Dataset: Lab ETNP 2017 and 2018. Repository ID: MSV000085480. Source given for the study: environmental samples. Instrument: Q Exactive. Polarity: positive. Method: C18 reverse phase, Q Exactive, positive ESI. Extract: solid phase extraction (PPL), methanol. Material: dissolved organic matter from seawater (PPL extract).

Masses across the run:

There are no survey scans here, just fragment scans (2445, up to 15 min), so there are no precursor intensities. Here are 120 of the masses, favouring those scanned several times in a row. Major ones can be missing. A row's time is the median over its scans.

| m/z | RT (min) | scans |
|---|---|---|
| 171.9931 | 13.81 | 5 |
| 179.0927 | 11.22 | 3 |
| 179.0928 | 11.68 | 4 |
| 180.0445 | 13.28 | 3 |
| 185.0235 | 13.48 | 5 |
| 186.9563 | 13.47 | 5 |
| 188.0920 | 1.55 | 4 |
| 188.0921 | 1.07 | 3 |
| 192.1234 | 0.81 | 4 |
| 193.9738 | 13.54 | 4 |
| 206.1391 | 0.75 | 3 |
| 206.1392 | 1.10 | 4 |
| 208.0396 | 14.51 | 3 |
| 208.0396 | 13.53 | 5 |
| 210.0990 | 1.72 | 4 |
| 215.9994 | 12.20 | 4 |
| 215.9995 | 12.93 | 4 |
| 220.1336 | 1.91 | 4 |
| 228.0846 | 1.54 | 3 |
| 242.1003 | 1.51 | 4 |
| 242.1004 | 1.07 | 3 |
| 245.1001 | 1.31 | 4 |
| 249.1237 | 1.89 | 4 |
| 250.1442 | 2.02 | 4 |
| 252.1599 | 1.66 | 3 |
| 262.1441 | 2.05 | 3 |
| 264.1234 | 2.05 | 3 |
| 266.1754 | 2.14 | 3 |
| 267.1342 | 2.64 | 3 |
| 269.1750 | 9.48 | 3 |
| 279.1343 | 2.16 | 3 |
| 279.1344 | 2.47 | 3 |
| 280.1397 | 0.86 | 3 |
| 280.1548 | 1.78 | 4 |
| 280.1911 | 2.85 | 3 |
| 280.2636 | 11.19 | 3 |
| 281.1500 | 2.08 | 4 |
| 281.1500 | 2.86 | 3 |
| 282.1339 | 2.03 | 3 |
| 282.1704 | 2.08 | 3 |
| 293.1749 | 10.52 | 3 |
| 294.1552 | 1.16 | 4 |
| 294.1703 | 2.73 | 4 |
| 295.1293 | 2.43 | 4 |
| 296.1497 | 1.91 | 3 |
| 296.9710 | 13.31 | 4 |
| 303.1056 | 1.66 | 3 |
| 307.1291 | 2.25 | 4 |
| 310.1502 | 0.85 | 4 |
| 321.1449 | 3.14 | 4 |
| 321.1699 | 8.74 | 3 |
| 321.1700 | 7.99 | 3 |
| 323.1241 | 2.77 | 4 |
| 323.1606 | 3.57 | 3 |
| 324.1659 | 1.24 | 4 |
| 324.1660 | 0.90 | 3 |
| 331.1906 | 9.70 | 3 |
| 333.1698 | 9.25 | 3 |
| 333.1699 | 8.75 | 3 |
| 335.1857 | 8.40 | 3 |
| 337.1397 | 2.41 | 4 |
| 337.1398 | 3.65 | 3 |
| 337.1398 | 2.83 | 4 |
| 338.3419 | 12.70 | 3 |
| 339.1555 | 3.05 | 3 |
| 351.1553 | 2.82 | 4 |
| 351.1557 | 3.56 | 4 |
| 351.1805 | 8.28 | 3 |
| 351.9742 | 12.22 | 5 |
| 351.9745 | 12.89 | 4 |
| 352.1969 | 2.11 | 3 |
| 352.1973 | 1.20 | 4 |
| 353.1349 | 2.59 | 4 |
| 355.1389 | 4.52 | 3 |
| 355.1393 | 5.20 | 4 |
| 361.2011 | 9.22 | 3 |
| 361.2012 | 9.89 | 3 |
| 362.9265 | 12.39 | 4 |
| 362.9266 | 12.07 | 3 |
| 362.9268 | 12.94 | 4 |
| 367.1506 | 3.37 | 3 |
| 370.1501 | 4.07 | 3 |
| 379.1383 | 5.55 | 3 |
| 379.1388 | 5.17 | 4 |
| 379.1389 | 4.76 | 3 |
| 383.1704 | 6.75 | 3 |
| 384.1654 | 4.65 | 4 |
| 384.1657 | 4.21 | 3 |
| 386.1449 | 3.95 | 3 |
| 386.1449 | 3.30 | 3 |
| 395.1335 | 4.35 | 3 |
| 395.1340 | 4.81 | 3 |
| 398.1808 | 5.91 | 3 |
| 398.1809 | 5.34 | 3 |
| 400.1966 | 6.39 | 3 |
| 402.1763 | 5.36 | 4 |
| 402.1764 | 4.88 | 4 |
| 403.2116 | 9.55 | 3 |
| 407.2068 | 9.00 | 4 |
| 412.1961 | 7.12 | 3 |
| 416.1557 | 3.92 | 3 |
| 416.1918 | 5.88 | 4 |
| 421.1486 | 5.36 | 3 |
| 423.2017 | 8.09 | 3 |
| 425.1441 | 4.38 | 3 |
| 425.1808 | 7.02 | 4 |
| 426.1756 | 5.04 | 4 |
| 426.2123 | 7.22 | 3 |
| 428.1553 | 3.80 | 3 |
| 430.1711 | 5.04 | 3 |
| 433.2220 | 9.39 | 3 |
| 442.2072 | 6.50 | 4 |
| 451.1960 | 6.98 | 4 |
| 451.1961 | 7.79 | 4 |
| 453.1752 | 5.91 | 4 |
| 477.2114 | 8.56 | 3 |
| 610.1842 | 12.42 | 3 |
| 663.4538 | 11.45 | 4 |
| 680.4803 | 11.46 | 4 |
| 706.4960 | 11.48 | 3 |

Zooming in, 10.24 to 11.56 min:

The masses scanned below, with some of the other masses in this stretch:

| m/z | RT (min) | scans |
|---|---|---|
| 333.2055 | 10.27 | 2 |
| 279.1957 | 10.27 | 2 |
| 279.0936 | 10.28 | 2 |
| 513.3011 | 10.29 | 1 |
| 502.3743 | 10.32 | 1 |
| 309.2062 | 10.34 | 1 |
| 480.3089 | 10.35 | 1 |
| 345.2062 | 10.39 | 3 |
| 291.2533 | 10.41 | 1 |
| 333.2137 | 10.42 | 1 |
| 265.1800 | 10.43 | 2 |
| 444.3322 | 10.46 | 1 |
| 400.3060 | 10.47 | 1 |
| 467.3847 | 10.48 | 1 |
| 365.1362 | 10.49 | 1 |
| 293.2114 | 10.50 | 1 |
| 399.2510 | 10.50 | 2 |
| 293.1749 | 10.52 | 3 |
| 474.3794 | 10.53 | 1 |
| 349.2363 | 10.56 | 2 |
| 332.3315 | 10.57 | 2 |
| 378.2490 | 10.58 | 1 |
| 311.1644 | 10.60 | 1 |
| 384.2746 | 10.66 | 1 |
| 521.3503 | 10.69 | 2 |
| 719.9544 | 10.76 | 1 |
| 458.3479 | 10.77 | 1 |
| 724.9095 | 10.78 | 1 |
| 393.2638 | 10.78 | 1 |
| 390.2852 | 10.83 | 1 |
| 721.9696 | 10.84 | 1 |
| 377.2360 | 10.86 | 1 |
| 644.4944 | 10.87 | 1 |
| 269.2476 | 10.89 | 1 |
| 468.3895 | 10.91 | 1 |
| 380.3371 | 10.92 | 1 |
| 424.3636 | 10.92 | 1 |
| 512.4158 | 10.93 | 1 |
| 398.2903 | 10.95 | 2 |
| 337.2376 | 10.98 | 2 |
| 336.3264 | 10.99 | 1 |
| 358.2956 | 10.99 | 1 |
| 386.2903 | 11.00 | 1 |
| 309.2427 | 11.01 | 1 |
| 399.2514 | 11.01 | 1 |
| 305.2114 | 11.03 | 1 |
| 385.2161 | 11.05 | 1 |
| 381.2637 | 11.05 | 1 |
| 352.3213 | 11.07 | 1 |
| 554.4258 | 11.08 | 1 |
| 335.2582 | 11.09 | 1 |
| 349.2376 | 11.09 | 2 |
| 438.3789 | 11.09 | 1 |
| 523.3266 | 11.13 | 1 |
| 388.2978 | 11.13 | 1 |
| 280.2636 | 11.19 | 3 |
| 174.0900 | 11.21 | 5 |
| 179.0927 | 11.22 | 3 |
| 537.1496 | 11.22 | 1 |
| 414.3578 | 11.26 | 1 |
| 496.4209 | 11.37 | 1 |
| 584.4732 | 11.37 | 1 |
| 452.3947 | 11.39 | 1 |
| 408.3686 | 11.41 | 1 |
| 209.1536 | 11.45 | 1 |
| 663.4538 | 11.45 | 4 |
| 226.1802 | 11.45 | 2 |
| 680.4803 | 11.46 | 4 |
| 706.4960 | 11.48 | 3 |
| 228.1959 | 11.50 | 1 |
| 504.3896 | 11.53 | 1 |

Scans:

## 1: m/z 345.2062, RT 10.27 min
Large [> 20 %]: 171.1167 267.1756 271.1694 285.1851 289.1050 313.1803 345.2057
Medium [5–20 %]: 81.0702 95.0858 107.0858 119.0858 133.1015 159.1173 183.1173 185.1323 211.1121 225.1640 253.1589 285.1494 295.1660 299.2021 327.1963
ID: Composition C21H29O4+; not identified further.
Peak assignments:
  345.2057 = C21H29O4+ (precursor)
  327.1963 = C21H27O3+ (H2O lost)
  313.1803 = C20H25O3+ (CH4O lost)
  285.1851 = C19H25O2+ (C2H4O2 lost)
  285.1494 = C18H21O3+ (C3H8O lost)
  271.1694 = C18H23O2+ (C3H6O2 lost)
  267.1756 = C19H23O+ (C2H6O3 lost)
  253.1589 = C18H21O+ (C3H8O3 lost)
  225.1640 = C17H21+
  211.1121 = C15H15O+
  185.1323 = C14H17+
  183.1173 = C14H15+
  171.1167 = C13H15+
  159.1173 = C12H15+
  133.1015 = C10H13+
  119.0858 = C9H11+
  107.0858 = C8H11+
  95.0858 = C7H11+
  81.0702 = C6H9+

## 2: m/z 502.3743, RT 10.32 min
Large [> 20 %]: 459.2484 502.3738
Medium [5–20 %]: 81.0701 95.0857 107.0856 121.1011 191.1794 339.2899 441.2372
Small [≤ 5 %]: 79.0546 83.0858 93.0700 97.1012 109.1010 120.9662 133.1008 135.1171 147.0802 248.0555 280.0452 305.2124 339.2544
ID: Ion C27H52NO7+, likely [M+NH4]+ of C27H48O7; structure open. Likely class: Benzene and substituted derivatives. This scan alone may not settle the call.
Peak assignments:
  502.3738 = C27H52NO7+ (precursor)
  339.2899 = C21H39O3+
  339.2544 = C20H35O4+
  191.1794 = C14H23+
  147.0802 = C10H11O+
  135.1171 = C10H15+
  133.1008 = C10H13+
  121.1011 = C9H13+
  109.1010 = C8H13+
  107.0856 = C8H11+
  97.1012 = C7H13+
  95.0857 = C7H11+
  93.0700 = C7H9+
  83.0858 = C6H11+
  81.0701 = C6H9+
  79.0546 = C6H7+
Ranked candidates for C27H48O7 [M+NH4]+:
  CCCCCCC(C)(C)c1ccc(OCCOCCOCCOCCOCCOCCO)cc1: 0.19
  CCCCCCCCCc1ccc(OCCOCCOCCOCCOCCOCCO)cc1: 0.12
  none of these: 0.69

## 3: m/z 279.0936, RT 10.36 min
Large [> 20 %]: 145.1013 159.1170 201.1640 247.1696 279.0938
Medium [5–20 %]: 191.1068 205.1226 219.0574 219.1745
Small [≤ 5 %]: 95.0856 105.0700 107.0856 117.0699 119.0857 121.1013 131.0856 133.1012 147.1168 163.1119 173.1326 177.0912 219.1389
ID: Composition C18H16OP+; not identified further. Much of the strong signal is not assigned to this ion.

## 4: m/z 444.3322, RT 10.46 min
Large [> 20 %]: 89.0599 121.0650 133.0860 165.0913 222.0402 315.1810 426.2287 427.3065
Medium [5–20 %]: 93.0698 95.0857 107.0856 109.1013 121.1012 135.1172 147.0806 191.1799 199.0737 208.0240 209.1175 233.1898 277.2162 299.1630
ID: Composition C24H46NO6+; not identified further. Likely class: Benzene and substituted derivatives.
Peak assignments:
  427.3065 = C24H43O6+ (NH3 lost)
  315.1810 = C16H27O6+
  233.1898 = C16H25O+
  209.1175 = C12H17O3+
  191.1799 = C14H23+
  165.0913 = C10H13O2+
  147.0806 = C10H11O+
  135.1172 = C10H15+
  121.1012 = C9H13+
  121.0650 = C8H9O+
  109.1013 = C8H13+
  107.0856 = C8H11+
  95.0857 = C7H11+
  93.0698 = C7H9+

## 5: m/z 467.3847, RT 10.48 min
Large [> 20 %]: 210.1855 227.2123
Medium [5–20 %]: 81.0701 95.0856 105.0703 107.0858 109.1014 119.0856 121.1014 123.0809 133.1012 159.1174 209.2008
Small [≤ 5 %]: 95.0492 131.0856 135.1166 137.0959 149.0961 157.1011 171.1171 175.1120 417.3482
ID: Composition C27H51N2O4+; not identified further.
Peak assignments:
  417.3482 = C26H45N2O2+
  227.2123 = C13H27N2O+
  210.1855 = C13H24NO+
  209.2008 = C13H25N2+
  171.1171 = C13H15+
  159.1174 = C12H15+
  157.1011 = C12H13+
  133.1012 = C10H13+
  123.0809 = C8H11O+
  121.1014 = C9H13+
  119.0856 = C9H11+
  109.1014 = C8H13+
  107.0858 = C8H11+
  105.0703 = C8H9+
  95.0856 = C7H11+
  81.0701 = C6H9+

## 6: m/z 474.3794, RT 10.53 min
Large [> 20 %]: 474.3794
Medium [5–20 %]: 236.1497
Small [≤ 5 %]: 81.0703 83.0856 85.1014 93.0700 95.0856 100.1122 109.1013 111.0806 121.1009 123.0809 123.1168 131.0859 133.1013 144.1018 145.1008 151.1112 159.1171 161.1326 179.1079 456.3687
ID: Lipid: LDGTS 16:0 (C26H51NO6, [M+H]+).
Peak assignments:
  474.3794 = C26H52NO6+ (precursor)
  456.3687 = C26H50NO5+ (H2O lost)
  236.1497 = C10H22NO5+
  161.1326 = C12H17+
  159.1171 = C12H15+
  151.1112 = C10H15O+
  145.1008 = C11H13+
  144.1018 = C7H14NO2+
  133.1013 = C10H13+
  131.0859 = C10H11+
  123.1168 = C9H15+
  123.0809 = C8H11O+
  121.1009 = C9H13+
  111.0806 = C7H11O+
  109.1013 = C8H13+
  100.1122 = C6H14N+
  95.0856 = C7H11+
  93.0700 = C7H9+
  85.1014 = C6H13+
  83.0856 = C6H11+
  81.0703 = C6H9+

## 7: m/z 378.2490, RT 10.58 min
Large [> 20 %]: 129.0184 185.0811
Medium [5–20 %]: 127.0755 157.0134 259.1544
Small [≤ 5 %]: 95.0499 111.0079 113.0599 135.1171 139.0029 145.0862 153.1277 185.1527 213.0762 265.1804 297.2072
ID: C18H32O7, seen as [M+NH4]+. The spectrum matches Tributyl citrate, CCCCOC(=O)CC(O)(CC(=O)OCCCC)C(=O)OCCCC (MSI level 2). No standard was run, so an isomer is possible. Belongs to Carboxylic acids and derivatives.
Peak assignments:
  259.1544 = C13H23O5+
  185.0811 = C9H13O4+
  157.0134 = C6H5O5+
  129.0184 = C5H5O4+
  111.0079 = C5H3O3+

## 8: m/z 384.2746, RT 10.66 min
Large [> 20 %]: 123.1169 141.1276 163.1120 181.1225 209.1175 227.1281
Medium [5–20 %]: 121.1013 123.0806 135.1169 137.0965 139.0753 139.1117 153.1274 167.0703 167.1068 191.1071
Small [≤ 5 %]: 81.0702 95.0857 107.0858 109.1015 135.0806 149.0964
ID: Composition C21H38NO5+; not identified further.
Peak assignments:
  227.1281 = C12H19O4+
  209.1175 = C12H17O3+
  191.1071 = C12H15O2+
  181.1225 = C11H17O2+
  167.1068 = C10H15O2+
  167.0703 = C9H11O3+
  163.1120 = C11H15O+
  153.1274 = C10H17O+
  141.1276 = C9H17O+
  139.1117 = C9H15O+
  139.0753 = C8H11O2+
  137.0965 = C9H13O+
  135.1169 = C10H15+
  123.1169 = C9H15+
  123.0806 = C8H11O+
  121.1013 = C9H13+

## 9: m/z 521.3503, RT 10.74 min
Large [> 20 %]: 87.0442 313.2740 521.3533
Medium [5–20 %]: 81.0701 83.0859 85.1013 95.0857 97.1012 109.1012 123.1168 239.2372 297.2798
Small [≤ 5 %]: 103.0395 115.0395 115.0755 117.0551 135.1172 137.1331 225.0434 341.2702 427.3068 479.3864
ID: Low-mass fragments fit 137.1331 C10H17+, 135.1172 C10H15+, 123.1168 C9H15+, 117.0551 C5H9O3+, 115.0755 C6H11O2+, 115.0395 C5H7O3+, 109.1012 C8H13+, 103.0395 C4H7O3+, 97.1012 C7H13+, 95.0857 C7H11+, 87.0442 C4H7O2+, 85.1013 C6H13+, 83.0859 C6H11+, 81.0701 C6H9+. Tentative formulas, best first: C27H53O7S+ 0.09. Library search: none.

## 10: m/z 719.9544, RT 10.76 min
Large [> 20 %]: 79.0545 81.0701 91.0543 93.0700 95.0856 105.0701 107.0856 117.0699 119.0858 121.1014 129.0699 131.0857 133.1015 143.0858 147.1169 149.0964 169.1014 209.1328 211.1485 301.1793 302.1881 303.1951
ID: Low-mass fragments fit 169.1014 C13H13+, 149.0964 C10H13O+, 147.1169 C11H15+, 143.0858 C11H11+, 133.1015 C10H13+, 131.0857 C10H11+, 129.0699 C10H9+, 121.1014 C9H13+, 119.0858 C9H11+, 117.0699 C9H9+, 107.0856 C8H11+, 105.0701 C8H9+, 95.0856 C7H11+, 93.0700 C7H9+, 91.0543 C7H7+, 81.0701 C6H9+, 79.0545 C6H7+. Commonly read as 91.0543 (benzyl or tropylium), though other structures fit. No confident formula. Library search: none.

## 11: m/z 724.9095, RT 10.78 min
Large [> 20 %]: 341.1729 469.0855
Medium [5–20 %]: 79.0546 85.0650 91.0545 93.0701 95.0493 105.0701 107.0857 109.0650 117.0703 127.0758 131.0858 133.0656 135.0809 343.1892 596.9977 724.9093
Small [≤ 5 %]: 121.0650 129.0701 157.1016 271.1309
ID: Low-mass fragments fit 135.0809 C9H11O+, 131.0858 C10H11+, 127.0758 C7H11O2+, 117.0703 C9H9+, 109.0650 C7H9O+, 107.0857 C8H11+, 105.0701 C8H9+, 95.0493 C6H7O+, 93.0701 C7H9+, 91.0545 C7H7+, 85.0650 C5H9O+, 79.0546 C6H7+. No confident formula. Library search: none.

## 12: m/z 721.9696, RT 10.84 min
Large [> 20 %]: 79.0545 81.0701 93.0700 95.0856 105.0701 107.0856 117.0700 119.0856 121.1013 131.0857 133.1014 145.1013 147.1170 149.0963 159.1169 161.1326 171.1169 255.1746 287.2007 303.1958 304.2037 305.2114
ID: Low-mass fragments fit 171.1169 C13H15+, 161.1326 C12H17+, 159.1169 C12H15+, 149.0963 C10H13O+, 147.1170 C11H15+, 145.1013 C11H13+, 133.1014 C10H13+, 131.0857 C10H11+, 121.1013 C9H13+, 119.0856 C9H11+, 117.0700 C9H9+, 107.0856 C8H11+, 105.0701 C8H9+, 95.0856 C7H11+, 93.0700 C7H9+, 81.0701 C6H9+, 79.0545 C6H7+. No confident formula. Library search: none.

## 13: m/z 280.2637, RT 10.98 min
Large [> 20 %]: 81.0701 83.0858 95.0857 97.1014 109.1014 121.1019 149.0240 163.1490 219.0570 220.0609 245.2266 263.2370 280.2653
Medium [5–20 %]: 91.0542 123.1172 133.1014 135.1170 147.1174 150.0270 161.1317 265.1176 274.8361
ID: Composition C18H34NO+; not identified further. Likely class: Fatty Acyls. This scan alone may not settle the call.
Peak assignments:
  280.2653 = C18H34NO+ (precursor)
  263.2370 = C18H31O+ (NH3 lost)
  245.2266 = C18H29+ (H2O + NH3 lost)
  163.1490 = C12H19+
  147.1174 = C11H15+
  135.1170 = C10H15+
  133.1014 = C10H13+
  123.1172 = C9H15+
  121.1019 = C9H13+
  109.1014 = C8H13+
  97.1014 = C7H13+
  95.0857 = C7H11+
  91.0542 = C7H7+
  83.0858 = C6H11+
  81.0701 = C6H9+

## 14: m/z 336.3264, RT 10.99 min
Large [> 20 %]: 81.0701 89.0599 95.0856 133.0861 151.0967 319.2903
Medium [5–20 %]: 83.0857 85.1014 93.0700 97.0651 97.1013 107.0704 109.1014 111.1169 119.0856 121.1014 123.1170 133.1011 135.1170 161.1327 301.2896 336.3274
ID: Composition C22H42NO+; not identified further. May be an in-source fragment. Much of the strong signal is not assigned to this ion.

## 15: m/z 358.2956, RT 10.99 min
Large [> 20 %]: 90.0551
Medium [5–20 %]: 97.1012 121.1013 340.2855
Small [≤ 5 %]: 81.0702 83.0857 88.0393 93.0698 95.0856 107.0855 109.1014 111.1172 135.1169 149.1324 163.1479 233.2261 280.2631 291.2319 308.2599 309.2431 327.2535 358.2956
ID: Level 3: related to the [M+H]+ ion of 2-(3-hydroxyheptadecanamido)acetic acid, CCCCCCCCCCCCCCC(O)CC(=O)NCC(=O)O, with +CH2 (+14.0157 Da). Formula C20H39NO4, [M+H]+. Likely change: one more CH2 (methylated form or homolog). The formula is firmer than the structure.
Peak assignments:
  358.2956 = C20H40NO4+ (precursor)
  340.2855 = C20H38NO3+ (H2O lost)
  280.2631 = C18H34NO+ (C2H6O3 lost)
  233.2261 = C17H29+
  163.1479 = C12H19+
  149.1324 = C11H17+
  135.1169 = C10H15+
  121.1013 = C9H13+
  111.1172 = C8H15+
  109.1014 = C8H13+
  107.0855 = C8H11+
  97.1012 = C7H13+
  95.0856 = C7H11+
  93.0698 = C7H9+
  90.0551 = C3H8NO2+
  83.0857 = C6H11+
  81.0702 = C6H9+

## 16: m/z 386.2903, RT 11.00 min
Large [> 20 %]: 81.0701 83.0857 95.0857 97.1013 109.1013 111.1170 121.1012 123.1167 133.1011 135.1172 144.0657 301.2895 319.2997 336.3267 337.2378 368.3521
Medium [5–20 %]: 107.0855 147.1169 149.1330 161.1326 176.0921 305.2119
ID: Ion C21H40NO5+, likely [M+H]+ of C21H39NO5; structure open. This scan alone may not settle the call.
Peak assignments:
  337.2378 = C20H33O4+
  305.2119 = C19H29O3+
  176.0921 = C7H14NO4+
  161.1326 = C12H17+
  149.1330 = C11H17+
  147.1169 = C11H15+
  144.0657 = C6H10NO3+
  135.1172 = C10H15+
  133.1011 = C10H13+
  123.1167 = C9H15+
  121.1012 = C9H13+
  111.1170 = C8H15+
  109.1013 = C8H13+
  107.0855 = C8H11+
  97.1013 = C7H13+
  95.0857 = C7H11+
  83.0857 = C6H11+
  81.0701 = C6H9+

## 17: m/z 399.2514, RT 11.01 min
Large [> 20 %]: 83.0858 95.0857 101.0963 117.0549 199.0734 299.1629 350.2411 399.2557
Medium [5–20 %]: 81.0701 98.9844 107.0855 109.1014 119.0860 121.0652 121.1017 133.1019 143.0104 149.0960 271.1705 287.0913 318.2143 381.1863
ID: [M+H]+ of C18H39O7P; best candidate, uncertain: Tri(butoxyethyl)phosphate, CCCCOCCOP(=O)(OCCOCCCC)OCCOCCCC. Likely class: Organic phosphoric acids and derivatives.
Peak assignments:
  399.2557 = C18H40O7P+ (precursor)
  299.1629 = C12H28O6P+
  199.0734 = C6H16O5P+
  149.0960 = C10H13O+
  143.0104 = C2H8O5P+
  133.1019 = C10H13+
  121.1017 = C9H13+
  121.0652 = C8H9O+
  119.0860 = C9H11+
  117.0549 = C5H9O3+
  109.1014 = C8H13+
  107.0855 = C8H11+
  101.0963 = C6H13O+
  98.9844 = H4O4P+
  95.0857 = C7H11+
  83.0858 = C6H11+
  81.0701 = C6H9+
Ranked candidates for C18H39O7P [M+H]+:
  Tri(butoxyethyl)phosphate, CCCCOCCOP(=O)(OCCOCCCC)OCCOCCCC: 0.62
  none of these: 0.38

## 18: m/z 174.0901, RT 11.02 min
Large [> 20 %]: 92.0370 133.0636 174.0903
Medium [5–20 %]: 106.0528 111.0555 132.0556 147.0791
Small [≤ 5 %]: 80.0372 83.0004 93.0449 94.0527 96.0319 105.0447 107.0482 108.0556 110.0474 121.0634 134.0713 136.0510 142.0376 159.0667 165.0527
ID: Neutral losses: HCN to 147.0791. Low-mass fragments fit 132.0556 C7H6N3+. No confident formula. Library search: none.

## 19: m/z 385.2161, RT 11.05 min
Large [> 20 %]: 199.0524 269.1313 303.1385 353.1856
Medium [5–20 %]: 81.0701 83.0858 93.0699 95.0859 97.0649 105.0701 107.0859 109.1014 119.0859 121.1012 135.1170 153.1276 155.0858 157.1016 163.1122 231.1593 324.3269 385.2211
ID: Low-mass fragments fit 163.1122 C11H15O+, 157.1016 C12H13+, 155.0858 C12H11+, 153.1276 C10H17O+, 135.1170 C10H15+, 121.1012 C9H13+, 119.0859 C9H11+, 109.1014 C8H13+, 107.0859 C8H11+, 105.0701 C8H9+, 97.0649 C6H9O+, 95.0859 C7H11+, 93.0699 C7H9+, 83.0858 C6H11+, 81.0701 C6H9+. Tentative formulas, best first: C27H29O2+ 0.24; C19H33N2O4S+ 0.16. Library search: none.

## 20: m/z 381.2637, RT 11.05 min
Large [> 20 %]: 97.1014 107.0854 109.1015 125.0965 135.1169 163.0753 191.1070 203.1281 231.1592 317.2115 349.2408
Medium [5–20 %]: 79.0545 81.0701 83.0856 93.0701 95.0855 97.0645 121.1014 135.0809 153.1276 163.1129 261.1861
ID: Ion C22H37O5+, likely [M+H]+ of C22H36O5; structure open.
Peak assignments:
  317.2115 = C20H29O3+
  261.1861 = C17H25O2+
  231.1592 = C12H23O4+
  203.1281 = C10H19O4+
  191.1070 = C12H15O2+
  163.1129 = C11H15O+
  163.0753 = C10H11O2+
  153.1276 = C10H17O+
  135.1169 = C10H15+
  135.0809 = C9H11O+
  125.0965 = C8H13O+
  121.1014 = C9H13+
  109.1015 = C8H13+
  107.0854 = C8H11+
  97.1014 = C7H13+
  97.0645 = C6H9O+
  95.0855 = C7H11+
  93.0701 = C7H9+
  83.0856 = C6H11+
  81.0701 = C6H9+
  79.0545 = C6H7+

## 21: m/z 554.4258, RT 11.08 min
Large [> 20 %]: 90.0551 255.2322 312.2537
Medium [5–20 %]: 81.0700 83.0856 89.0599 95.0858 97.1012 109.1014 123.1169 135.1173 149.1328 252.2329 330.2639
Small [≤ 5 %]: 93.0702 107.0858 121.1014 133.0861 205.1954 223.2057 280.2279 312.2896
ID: Composition C28H60NO9+; not identified further. Likely class: Fatty Acyls. This scan alone may not settle the call.
Peak assignments:
  280.2279 = C17H30NO2+
  255.2322 = C16H31O2+
  252.2329 = C16H30NO+
  149.1328 = C11H17+
  135.1173 = C10H15+
  133.0861 = C6H13O3+
  123.1169 = C9H15+
  121.1014 = C9H13+
  109.1014 = C8H13+
  107.0858 = C8H11+
  97.1012 = C7H13+
  95.0858 = C7H11+
  93.0702 = C7H9+
  89.0599 = C4H9O2+
  83.0856 = C6H11+
  81.0700 = C6H9+

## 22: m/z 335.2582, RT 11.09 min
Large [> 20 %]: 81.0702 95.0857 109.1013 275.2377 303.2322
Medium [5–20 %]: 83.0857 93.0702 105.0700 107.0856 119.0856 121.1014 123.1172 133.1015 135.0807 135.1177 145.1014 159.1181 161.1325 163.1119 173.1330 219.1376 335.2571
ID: Ion C21H35O3+, likely [M+H]+ of C21H34O3; structure open.
Peak assignments:
  335.2571 = C21H35O3+ (precursor)
  303.2322 = C20H31O2+ (CH4O lost)
  275.2377 = C19H31O+ (C2H4O2 lost)
  219.1376 = C14H19O2+
  173.1330 = C13H17+
  163.1119 = C11H15O+
  161.1325 = C12H17+
  145.1014 = C11H13+
  135.1177 = C10H15+
  135.0807 = C9H11O+
  133.1015 = C10H13+
  123.1172 = C9H15+
  121.1014 = C9H13+
  119.0856 = C9H11+
  109.1013 = C8H13+
  107.0856 = C8H11+
  105.0700 = C8H9+
  95.0857 = C7H11+
  93.0702 = C7H9+
  83.0857 = C6H11+
  81.0702 = C6H9+

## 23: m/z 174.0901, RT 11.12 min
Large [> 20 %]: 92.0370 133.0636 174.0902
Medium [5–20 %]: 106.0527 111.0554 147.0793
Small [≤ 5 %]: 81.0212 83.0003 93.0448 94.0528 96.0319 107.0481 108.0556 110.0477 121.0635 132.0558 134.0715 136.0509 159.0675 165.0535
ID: Neutral losses: HCN to 147.0793. Low-mass fragments fit 132.0558 C7H6N3+. No confident formula. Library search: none.

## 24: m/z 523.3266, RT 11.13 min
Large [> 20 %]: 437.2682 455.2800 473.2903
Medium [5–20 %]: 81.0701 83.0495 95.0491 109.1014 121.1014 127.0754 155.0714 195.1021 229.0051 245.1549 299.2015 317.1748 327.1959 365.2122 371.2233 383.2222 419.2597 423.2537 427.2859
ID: Ion C29H47O8+, likely [M+H]+ of C29H46O8; structure open.
Peak assignments:
  473.2903 = C28H41O6+
  455.2800 = C28H39O5+
  437.2682 = C28H37O4+
  427.2859 = C27H39O4+
  423.2537 = C27H35O4+
  419.2597 = C28H35O3+
  317.1748 = C19H25O4+
  299.2015 = C20H27O2+
  245.1549 = C16H21O2+
  195.1021 = C11H15O3+
  155.0714 = C8H11O3+
  127.0754 = C7H11O2+
  121.1014 = C9H13+
  109.1014 = C8H13+
  95.0491 = C6H7O+
  83.0495 = C5H7O+
  81.0701 = C6H9+

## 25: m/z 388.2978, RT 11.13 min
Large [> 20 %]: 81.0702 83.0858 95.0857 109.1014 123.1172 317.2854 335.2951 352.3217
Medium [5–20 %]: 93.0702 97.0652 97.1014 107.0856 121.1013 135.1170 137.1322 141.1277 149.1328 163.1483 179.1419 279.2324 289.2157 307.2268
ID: Neutral losses: HCl to 352.3217. Low-mass fragments fit 163.1483 C12H19+, 149.1328 C11H17+, 141.1277 C9H17O+, 137.1322 C10H17+, 135.1170 C10H15+, 123.1172 C9H15+, 121.1013 C9H13+, 109.1014 C8H13+, 107.0856 C8H11+, 97.1014 C7H13+, 97.0652 C6H9O+, 95.0857 C7H11+, 93.0702 C7H9+, 83.0858 C6H11+, 81.0702 C6H9+. Tentative formulas, best first: C21H43NO3P+ 0.12. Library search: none.

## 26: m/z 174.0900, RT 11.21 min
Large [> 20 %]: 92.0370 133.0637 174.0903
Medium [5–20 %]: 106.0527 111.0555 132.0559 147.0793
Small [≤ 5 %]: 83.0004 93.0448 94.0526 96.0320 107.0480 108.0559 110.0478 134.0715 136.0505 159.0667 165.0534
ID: Neutral losses: HCN to 147.0793. Low-mass fragments fit 132.0559 C7H6N3+. No confident formula. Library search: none.

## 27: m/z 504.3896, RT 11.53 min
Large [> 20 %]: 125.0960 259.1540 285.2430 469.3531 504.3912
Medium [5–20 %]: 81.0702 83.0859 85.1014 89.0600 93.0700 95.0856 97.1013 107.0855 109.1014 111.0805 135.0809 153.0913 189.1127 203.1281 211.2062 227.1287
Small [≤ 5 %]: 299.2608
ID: Best ion formula, uncertain: C27H54NO7+.
Peak assignments:
  504.3912 = C27H54NO7+ (precursor)
  469.3531 = C27H49O6+ (H2O + NH3 lost)
  285.2430 = C17H33O3+
  259.1540 = C13H23O5+
  227.1287 = C12H19O4+
  211.2062 = C14H27O+
  203.1281 = C10H19O4+
  189.1127 = C9H17O4+
  153.0913 = C9H13O2+
  135.0809 = C9H11O+
  125.0960 = C8H13O+
  111.0805 = C7H11O+
  109.1014 = C8H13+
  107.0855 = C8H11+
  97.1013 = C7H13+
  95.0856 = C7H11+
  93.0700 = C7H9+
  85.1014 = C6H13+
  83.0859 = C6H11+
  81.0702 = C6H9+

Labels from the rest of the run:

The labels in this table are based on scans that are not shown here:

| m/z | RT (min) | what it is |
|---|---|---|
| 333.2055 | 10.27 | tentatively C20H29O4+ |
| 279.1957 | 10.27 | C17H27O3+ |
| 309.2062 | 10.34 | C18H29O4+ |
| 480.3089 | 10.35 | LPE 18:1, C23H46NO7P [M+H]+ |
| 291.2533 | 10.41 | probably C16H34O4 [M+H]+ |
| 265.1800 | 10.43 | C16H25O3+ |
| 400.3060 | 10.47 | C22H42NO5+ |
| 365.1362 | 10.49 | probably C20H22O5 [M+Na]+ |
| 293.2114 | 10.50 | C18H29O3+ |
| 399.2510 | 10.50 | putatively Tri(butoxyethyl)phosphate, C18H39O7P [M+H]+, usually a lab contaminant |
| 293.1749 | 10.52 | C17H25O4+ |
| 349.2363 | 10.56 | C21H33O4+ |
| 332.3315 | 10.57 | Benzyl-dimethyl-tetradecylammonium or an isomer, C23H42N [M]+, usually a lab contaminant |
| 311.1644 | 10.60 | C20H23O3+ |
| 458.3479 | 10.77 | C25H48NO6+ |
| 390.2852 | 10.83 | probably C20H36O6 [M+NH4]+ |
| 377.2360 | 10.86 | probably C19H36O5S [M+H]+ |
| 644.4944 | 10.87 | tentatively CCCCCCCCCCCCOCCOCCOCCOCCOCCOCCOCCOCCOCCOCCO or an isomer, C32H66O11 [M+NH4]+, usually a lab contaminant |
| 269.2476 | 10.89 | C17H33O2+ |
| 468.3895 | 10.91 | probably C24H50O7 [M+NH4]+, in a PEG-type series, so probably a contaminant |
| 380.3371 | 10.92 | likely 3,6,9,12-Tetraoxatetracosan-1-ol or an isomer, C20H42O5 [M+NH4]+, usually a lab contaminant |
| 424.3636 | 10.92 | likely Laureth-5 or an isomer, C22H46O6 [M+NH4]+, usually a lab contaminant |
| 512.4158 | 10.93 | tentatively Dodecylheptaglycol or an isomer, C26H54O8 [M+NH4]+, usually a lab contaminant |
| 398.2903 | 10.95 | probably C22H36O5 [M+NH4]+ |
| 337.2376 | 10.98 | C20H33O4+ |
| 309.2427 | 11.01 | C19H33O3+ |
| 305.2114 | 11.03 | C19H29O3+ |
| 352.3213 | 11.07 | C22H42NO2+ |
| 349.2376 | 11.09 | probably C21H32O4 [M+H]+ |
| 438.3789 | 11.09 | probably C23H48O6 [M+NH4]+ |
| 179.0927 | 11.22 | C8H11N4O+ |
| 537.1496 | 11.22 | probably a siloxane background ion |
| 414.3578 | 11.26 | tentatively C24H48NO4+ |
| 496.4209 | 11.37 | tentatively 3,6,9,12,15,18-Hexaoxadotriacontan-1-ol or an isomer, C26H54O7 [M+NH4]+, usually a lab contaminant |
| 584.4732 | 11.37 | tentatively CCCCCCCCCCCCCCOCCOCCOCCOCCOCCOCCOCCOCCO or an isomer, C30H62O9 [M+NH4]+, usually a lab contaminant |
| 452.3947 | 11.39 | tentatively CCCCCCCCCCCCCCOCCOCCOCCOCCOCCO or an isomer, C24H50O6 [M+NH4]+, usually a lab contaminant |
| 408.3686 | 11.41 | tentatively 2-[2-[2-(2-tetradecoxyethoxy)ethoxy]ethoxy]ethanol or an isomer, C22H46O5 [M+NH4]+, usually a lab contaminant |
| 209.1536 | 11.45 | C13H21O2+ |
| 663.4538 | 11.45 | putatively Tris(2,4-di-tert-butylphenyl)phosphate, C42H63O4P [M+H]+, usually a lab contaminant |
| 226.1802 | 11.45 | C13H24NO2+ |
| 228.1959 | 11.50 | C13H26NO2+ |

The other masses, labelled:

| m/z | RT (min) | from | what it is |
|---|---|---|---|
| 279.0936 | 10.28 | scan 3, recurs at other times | probably C18H16OP+ (the spectrum may be mixed) (perhaps background, or a peak's tail) |
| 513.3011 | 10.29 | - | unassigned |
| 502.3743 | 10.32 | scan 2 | probably C27H48O7 [M+NH4]+ |
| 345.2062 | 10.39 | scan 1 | C21H29O4+ |
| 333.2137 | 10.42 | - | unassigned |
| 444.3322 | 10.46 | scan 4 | C24H46NO6+ |
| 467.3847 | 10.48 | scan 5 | C27H51N2O4+ |
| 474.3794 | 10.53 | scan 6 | LDGTS 16:0, C26H51NO6 [M+H]+ |
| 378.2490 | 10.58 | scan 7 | putatively Tributyl citrate, C18H32O7 [M+NH4]+, usually a lab contaminant |
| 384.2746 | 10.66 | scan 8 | C21H38NO5+ |
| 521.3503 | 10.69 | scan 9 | unassigned |
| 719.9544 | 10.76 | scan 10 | unassigned |
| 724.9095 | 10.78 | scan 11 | unassigned |
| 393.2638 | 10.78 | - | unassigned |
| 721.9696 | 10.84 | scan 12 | unassigned |
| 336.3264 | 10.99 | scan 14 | probably C22H42NO+ (the spectrum may be mixed) |
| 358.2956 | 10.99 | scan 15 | probably C20H39NO4 [M+H]+ |
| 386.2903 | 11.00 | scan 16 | probably C21H39NO5 [M+H]+ |
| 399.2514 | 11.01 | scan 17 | tentatively Tri(butoxyethyl)phosphate, C18H39O7P [M+H]+, usually a lab contaminant |
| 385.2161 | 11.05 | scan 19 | unassigned |
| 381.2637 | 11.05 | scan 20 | probably C22H36O5 [M+H]+ |
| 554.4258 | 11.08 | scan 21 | probably C28H60NO9+ |
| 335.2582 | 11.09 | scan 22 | probably C21H34O3 [M+H]+ |
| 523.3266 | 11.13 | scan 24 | probably C29H46O8 [M+H]+ |
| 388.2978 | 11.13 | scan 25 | unassigned |
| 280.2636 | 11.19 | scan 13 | probably C18H34NO+ |
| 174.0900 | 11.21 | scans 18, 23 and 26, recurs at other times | unassigned (perhaps background, or a peak's tail) |
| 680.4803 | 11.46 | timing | probably [M+NH4]+ of the molecule that gives 663.4538 (putatively Tris(2,4-di-tert-butylphenyl)phosphate), usually a lab contaminant |
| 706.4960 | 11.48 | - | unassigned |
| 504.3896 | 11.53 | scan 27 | tentatively C27H54NO7+ |

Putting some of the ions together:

- At 11.45 min, 2 masses probably come from one molecule, putatively Tris(2,4-di-tert-butylphenyl)phosphate (C42H63O4P), usually a lab contaminant: 663.4538 [M+H]+ and 680.4803 [M+NH4]+.